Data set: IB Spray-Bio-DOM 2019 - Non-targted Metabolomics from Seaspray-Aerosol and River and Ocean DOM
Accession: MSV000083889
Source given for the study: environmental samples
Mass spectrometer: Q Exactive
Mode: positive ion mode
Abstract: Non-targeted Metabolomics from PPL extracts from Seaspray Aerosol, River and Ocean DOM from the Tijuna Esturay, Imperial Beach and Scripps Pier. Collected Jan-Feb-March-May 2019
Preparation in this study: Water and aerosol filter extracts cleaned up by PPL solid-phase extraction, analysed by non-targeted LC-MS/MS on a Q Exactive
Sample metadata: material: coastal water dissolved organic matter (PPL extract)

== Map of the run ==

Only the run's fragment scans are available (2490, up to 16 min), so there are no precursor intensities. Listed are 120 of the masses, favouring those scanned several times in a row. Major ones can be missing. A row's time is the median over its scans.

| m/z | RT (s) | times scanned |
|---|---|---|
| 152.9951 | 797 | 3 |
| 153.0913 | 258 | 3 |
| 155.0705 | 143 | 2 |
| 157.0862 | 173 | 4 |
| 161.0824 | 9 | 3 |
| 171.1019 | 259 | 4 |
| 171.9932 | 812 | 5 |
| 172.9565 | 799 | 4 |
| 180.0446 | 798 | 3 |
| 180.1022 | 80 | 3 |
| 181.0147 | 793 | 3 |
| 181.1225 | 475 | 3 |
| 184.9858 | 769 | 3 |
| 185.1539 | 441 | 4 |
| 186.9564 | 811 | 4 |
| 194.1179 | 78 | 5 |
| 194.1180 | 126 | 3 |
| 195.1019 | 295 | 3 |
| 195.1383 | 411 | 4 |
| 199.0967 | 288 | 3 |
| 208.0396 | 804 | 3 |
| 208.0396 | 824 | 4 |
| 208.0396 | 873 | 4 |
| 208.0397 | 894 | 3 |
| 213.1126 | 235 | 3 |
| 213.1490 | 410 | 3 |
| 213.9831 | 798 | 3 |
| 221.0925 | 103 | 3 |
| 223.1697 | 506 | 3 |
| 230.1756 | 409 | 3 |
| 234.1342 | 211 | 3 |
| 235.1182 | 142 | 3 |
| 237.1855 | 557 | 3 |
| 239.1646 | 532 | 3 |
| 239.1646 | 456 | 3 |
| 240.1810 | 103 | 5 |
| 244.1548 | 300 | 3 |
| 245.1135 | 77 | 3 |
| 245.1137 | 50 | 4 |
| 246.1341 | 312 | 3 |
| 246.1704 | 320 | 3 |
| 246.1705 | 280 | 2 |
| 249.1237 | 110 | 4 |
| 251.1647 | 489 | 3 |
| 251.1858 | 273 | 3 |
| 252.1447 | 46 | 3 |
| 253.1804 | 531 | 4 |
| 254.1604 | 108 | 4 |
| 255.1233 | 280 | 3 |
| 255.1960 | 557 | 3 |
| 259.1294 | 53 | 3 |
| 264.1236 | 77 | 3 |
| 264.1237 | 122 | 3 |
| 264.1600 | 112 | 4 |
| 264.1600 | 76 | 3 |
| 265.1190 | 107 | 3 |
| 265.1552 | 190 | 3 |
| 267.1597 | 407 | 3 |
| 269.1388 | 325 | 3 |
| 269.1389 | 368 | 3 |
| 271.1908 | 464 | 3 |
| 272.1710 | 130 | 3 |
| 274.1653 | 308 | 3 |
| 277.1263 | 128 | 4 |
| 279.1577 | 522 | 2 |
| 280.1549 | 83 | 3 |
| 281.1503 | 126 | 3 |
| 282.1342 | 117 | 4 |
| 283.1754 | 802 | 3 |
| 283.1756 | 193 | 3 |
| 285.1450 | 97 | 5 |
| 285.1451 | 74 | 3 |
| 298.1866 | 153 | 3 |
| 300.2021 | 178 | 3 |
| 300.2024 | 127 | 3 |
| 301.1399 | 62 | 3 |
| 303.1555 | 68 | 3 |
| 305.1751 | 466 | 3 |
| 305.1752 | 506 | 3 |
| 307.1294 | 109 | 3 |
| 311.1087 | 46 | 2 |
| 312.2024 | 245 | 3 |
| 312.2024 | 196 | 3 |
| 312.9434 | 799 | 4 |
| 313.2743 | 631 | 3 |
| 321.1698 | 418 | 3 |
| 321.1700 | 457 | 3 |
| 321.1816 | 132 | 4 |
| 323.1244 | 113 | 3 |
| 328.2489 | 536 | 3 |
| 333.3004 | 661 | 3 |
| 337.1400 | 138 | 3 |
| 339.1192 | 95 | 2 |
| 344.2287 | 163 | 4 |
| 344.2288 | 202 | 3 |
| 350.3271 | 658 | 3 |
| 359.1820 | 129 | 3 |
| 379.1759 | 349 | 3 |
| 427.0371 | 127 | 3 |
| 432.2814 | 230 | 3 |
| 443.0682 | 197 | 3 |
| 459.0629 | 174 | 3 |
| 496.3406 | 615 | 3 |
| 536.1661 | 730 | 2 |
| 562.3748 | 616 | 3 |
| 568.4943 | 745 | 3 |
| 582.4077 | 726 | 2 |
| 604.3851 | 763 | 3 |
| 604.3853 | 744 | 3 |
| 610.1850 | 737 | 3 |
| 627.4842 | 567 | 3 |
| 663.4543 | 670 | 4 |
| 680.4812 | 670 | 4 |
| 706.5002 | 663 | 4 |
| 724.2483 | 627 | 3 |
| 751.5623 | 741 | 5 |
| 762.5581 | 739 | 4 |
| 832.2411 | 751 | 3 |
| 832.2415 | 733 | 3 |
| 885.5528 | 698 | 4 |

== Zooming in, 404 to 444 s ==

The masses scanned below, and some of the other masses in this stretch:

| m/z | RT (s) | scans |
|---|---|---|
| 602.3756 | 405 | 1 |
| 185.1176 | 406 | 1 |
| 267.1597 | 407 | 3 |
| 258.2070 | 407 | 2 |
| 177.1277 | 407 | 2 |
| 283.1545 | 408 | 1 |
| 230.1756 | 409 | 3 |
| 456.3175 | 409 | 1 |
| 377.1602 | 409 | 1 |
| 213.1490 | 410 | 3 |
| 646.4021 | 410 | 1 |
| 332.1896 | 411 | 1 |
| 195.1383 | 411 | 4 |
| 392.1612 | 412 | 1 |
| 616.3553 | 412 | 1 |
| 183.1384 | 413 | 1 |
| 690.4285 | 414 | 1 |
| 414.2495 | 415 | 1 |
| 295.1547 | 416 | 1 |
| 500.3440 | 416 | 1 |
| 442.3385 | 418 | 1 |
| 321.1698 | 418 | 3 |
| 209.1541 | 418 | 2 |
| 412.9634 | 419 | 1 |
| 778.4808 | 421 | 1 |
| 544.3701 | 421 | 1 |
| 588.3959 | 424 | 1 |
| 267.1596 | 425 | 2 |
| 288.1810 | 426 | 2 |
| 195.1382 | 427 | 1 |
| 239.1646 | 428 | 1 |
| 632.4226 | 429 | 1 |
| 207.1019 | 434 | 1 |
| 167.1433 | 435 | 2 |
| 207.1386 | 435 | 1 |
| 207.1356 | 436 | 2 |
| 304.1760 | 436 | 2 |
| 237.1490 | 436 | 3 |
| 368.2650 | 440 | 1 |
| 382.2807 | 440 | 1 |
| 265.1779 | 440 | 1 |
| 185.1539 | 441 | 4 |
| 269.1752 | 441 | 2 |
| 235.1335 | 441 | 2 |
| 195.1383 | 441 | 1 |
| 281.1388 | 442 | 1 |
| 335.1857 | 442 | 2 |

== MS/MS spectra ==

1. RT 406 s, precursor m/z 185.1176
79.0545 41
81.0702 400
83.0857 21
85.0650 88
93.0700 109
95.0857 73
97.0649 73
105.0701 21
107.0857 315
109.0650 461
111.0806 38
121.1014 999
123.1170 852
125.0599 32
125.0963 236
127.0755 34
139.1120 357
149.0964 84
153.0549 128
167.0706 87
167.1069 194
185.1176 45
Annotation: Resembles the [M+H]+ spectrum of Loliolide (CC1(C)CC(O)CC2(C)OC(=O)C=C12, m/z 197.1172); the precursor differs by -C. So [M+H]+ of C10H16O3. The link is tentative.

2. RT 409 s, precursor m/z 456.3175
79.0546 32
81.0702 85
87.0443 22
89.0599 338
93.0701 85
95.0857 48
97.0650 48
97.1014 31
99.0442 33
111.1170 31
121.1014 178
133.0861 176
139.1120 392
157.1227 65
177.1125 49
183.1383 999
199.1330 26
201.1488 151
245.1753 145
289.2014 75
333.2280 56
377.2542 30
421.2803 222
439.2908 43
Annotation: Ion C21H46NO9+, likely [M+NH4]+ of C21H42O9; structure open. Confidence 0.99.
Ranked candidates for C21H42O9 [M+NH4]+: O=C(CCCCCCCCO)OCCOCCOCCOCCOCCOCCO (in silico), p=0.07 | O=C(O)CCCCCCCCOCCOCCOCCOCCOCCOCCO (in silico), p=0.03 | not listed, p=0.90

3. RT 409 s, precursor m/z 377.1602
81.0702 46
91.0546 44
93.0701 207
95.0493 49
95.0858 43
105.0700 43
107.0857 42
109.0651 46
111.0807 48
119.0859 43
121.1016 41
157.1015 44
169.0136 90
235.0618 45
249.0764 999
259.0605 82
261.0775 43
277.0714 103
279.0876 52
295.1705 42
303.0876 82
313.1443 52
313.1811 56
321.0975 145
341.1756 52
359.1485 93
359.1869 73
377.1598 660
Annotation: Assigned ions: 249.0764 C13H13O5+, 93.0701 C7H9+. Ion formula C20H25O7+; adduct and structure open. Confidence 1.00.

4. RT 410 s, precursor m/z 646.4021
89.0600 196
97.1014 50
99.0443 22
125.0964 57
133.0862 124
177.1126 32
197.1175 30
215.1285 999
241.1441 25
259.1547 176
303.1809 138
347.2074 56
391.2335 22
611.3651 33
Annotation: Ion C29H60NO14+, likely [M+NH4]+ of C29H56O14; structure open. Confidence 0.99.
Ranked candidates for C29H56O14 [M+NH4]+: O=C(O)CCCCCCCC(=O)OCCOCCOCCOCCOCCOCCOCCOCCOCCOCCO (in silico), p=0.16 | not listed, p=0.84

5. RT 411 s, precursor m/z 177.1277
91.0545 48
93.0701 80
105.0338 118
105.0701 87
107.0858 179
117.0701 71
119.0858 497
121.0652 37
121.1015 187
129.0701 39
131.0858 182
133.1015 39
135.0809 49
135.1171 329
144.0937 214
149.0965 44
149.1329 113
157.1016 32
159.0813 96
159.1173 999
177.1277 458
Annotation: Ion formula C12H17O+; adduct and structure open. Confidence 1.00.

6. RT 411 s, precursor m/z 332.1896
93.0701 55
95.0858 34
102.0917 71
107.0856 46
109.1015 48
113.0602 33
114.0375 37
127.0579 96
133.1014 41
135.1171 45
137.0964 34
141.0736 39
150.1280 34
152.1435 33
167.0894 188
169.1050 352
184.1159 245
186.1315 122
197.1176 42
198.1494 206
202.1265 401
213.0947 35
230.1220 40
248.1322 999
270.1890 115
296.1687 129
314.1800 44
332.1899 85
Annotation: Ion C16H30NO4S+, likely [M+H]+ of C16H29NO4S; structure open. Confidence 0.90.

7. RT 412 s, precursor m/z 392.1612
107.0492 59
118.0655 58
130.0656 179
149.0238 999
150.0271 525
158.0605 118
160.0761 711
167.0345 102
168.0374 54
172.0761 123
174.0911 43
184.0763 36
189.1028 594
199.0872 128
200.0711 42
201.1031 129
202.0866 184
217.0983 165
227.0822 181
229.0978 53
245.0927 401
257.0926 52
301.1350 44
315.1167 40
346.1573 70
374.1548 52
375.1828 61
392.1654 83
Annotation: Ion C22H22N3O4+, likely [M+H]+ of C22H21N3O4; structure open. Confidence 0.79.
Ranked candidates for C22H21N3O4 [M+H]+: N#CCCOc1ccc(C2OC(c3c[nH]c4ccccc34)C(=O)NC2CO)cc1, p=0.34 | not listed, p=0.66

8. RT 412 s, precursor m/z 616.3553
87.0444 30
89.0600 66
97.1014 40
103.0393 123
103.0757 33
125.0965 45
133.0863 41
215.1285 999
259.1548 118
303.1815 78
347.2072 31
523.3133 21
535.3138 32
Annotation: Ion C27H54NO14+, likely [M+NH4]+ of C27H50O14; structure open. Confidence 0.99. Likely class: Carboxylic acids and derivatives.

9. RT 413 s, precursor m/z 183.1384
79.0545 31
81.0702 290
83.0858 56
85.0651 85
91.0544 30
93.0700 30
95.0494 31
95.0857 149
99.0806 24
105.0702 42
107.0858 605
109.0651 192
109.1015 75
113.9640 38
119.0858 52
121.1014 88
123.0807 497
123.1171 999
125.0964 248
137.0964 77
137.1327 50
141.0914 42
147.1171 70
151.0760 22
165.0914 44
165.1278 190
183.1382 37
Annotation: Ion formula C11H19O2+; adduct and structure open. Confidence 1.00.

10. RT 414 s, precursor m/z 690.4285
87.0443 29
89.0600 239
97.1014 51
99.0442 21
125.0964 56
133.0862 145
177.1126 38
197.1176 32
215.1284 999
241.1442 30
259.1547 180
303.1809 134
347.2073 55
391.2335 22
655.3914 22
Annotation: Peaks explained: 303.1809 C15H27O6+, 259.1547 C13H23O5+, 215.1284 C11H19O4+, 133.0862 C6H13O3+, 125.0964 C8H13O+, 89.0600 C4H9O2+. Ion C31H64NO15+, likely [M+NH4]+ of C31H60O15; structure open. Confidence 0.99.
Ranked candidates for C31H60O15 [M+NH4]+: O=C(O)CCCCCCCC(=O)OCCOCCOCCOCCOCCOCCOCCOCCOCCOCCOCCO (in silico), p=0.20 | not listed, p=0.80

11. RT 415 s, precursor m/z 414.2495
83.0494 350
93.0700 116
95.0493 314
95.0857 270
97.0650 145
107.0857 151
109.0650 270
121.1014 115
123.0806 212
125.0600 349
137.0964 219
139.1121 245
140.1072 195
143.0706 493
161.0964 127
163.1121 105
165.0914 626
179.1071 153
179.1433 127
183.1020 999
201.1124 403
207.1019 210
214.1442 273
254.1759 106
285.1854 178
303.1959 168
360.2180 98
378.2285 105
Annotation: Ion formula C21H36NO7+; adduct and structure open. Confidence 1.00.

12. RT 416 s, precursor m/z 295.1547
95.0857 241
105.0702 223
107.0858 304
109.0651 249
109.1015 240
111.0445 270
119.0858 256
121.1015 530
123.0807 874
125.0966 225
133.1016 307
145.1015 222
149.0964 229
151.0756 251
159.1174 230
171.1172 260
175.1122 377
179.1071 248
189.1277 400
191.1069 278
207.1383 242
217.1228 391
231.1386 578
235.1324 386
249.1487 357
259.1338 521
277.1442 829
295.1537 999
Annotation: Fragment formulas: 277.1442 C16H21O4+, 259.1338 C16H19O3+, 231.1386 C15H19O2+. Ion formula probably C16H23O5+. Confidence 0.89.

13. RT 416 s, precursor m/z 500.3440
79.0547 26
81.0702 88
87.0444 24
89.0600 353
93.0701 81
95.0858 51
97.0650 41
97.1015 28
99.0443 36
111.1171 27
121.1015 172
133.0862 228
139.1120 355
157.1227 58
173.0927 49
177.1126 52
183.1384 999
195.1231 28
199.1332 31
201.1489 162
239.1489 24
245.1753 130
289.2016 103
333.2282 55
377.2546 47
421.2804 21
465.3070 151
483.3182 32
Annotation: Ion C23H50NO10+, likely [M+NH4]+ of C23H46O10; structure open. Confidence 0.99.

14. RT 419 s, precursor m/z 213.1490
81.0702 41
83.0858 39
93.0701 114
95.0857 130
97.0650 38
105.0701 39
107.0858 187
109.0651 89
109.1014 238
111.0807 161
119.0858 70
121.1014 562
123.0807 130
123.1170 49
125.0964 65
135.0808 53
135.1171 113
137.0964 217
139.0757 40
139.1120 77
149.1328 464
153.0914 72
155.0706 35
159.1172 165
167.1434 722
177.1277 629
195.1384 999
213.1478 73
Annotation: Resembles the [M+H]+ spectrum of Loliolide (CC1(C)CC(O)CC2(C)OC(=O)C=C12, m/z 197.1172); the precursor differs by +CH4. Formula C12H20O3, [M+H]+. The link is tentative.

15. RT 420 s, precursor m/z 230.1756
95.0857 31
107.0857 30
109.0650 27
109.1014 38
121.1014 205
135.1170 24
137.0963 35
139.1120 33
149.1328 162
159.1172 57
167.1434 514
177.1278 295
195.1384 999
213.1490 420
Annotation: Elutes with scan 14, and the two masses fit one molecule, C12H20O3, as [M+H]+ there and [M+NH4]+ here. So this ion is probably C12H24NO3+.

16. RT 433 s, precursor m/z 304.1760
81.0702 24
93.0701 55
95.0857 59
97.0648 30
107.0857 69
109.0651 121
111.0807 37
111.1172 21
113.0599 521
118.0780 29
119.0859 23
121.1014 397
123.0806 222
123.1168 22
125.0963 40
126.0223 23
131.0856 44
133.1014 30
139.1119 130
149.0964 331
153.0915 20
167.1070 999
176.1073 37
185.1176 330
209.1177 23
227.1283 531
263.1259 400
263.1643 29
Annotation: Fragment formulas: 227.1283 C12H19O4+, 167.1070 C10H15O2+, 113.0599 C6H9O2+. Ion C14H26NO6+, likely [M+NH4]+ of C14H22O6; structure open. Confidence 0.98.

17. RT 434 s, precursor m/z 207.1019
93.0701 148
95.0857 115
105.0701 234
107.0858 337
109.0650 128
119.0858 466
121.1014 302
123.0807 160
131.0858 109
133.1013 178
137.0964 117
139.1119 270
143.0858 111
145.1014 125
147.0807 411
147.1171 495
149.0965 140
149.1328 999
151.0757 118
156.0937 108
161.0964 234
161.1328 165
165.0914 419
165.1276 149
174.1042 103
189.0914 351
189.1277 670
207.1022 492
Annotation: Mass differences fit H2O to 189.0914, C2H2O to 165.0914, CH2O2 to 161.0964, C2H4O2 to 147.0807. Ion formula C12H15O3+; adduct and structure open. Confidence 0.99.

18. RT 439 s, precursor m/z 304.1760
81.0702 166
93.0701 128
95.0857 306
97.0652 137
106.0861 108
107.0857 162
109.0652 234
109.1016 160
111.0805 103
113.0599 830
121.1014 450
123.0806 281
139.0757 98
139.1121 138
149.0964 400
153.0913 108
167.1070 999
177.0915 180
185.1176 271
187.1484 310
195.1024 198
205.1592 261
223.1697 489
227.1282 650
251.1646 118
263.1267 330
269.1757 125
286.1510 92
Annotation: Ion C14H26NO6+, likely [M+NH4]+ of C14H22O6; structure open. Confidence 0.97.

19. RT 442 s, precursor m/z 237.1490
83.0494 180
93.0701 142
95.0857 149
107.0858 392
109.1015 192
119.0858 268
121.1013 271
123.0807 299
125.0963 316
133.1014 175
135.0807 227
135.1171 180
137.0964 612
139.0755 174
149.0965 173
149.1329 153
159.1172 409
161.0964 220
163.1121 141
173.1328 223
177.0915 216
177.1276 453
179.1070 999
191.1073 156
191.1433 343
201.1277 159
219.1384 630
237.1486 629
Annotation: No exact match. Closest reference: Dihydroartemisinin, CC1CCC2C(C)C(O)OC3OC4(C)CCC1C32OO4 ([M+H-2H2O]+ 249.1485), shifted by -12.0000 (-C). That gives C14H21O3+. The scaffold is a hypothesis.

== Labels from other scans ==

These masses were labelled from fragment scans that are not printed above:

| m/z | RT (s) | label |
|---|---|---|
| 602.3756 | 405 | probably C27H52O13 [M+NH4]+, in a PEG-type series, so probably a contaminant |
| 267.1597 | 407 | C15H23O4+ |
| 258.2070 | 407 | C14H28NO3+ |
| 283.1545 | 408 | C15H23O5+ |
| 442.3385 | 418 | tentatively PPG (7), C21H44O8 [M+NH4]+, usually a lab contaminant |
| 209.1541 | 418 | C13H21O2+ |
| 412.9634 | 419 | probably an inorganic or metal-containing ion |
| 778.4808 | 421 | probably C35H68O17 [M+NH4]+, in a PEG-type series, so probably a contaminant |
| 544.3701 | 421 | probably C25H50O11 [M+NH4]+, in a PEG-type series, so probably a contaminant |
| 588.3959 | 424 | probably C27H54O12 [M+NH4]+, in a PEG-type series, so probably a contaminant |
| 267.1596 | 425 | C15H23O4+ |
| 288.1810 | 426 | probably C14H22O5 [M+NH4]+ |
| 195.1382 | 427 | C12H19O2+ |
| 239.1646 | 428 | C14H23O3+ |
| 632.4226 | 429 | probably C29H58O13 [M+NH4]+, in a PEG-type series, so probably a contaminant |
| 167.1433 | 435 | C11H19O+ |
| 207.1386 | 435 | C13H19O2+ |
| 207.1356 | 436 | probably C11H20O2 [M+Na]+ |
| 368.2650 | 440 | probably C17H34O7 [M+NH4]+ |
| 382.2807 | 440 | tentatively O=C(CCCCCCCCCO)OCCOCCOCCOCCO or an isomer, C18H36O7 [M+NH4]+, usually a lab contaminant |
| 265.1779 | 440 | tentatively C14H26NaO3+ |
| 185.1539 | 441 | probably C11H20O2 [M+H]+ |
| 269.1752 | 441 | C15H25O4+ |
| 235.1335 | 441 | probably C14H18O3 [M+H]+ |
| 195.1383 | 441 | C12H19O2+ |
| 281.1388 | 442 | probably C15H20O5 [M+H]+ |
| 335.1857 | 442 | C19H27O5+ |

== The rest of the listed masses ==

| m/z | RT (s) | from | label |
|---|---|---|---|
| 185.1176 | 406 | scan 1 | probably C10H16O3 [M+H]+ |
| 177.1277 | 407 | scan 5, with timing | probably [M+H-2H2O]+ of the molecule that gives 213.1490 (C12H20O3) |
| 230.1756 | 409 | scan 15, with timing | probably [M+NH4]+ of the molecule that gives 213.1490 (C12H20O3) |
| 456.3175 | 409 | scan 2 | probably C21H42O9 [M+NH4]+, in a PEG-type series, so probably a contaminant |
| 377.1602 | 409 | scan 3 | C20H25O7+ |
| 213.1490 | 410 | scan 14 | probably C12H20O3 [M+H]+ |
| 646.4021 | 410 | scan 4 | probably C29H56O14 [M+NH4]+, in a PEG-type series, so probably a contaminant |
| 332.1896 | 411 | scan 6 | probably C16H29NO4S [M+H]+ |
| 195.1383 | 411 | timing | probably [M+H-H2O]+ of the molecule that gives 213.1490 (C12H20O3) |
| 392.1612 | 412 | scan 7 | probably C22H21N3O4 [M+H]+ |
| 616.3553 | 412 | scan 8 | probably C27H50O14 [M+NH4]+ |
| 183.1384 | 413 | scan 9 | C11H19O2+ |
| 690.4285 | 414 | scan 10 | probably C31H60O15 [M+NH4]+, in a PEG-type series, so probably a contaminant |
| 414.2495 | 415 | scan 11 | C21H36NO7+ |
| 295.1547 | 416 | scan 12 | tentatively C16H23O5+ |
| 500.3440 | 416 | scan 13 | probably C23H46O10 [M+NH4]+, in a PEG-type series, so probably a contaminant |
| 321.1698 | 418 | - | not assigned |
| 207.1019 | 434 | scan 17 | C12H15O3+ |
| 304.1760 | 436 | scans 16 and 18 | probably C14H22O6 [M+NH4]+ |
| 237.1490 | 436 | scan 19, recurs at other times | C14H21O3+ (perhaps background, or a peak's tail) |

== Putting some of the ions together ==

- At 410 s, 4 masses probably come from one molecule, C12H20O3: 213.1490 [M+H]+, 230.1756 [M+NH4]+, 195.1383 [M+H-H2O]+ and 177.1277 [M+H-2H2O]+.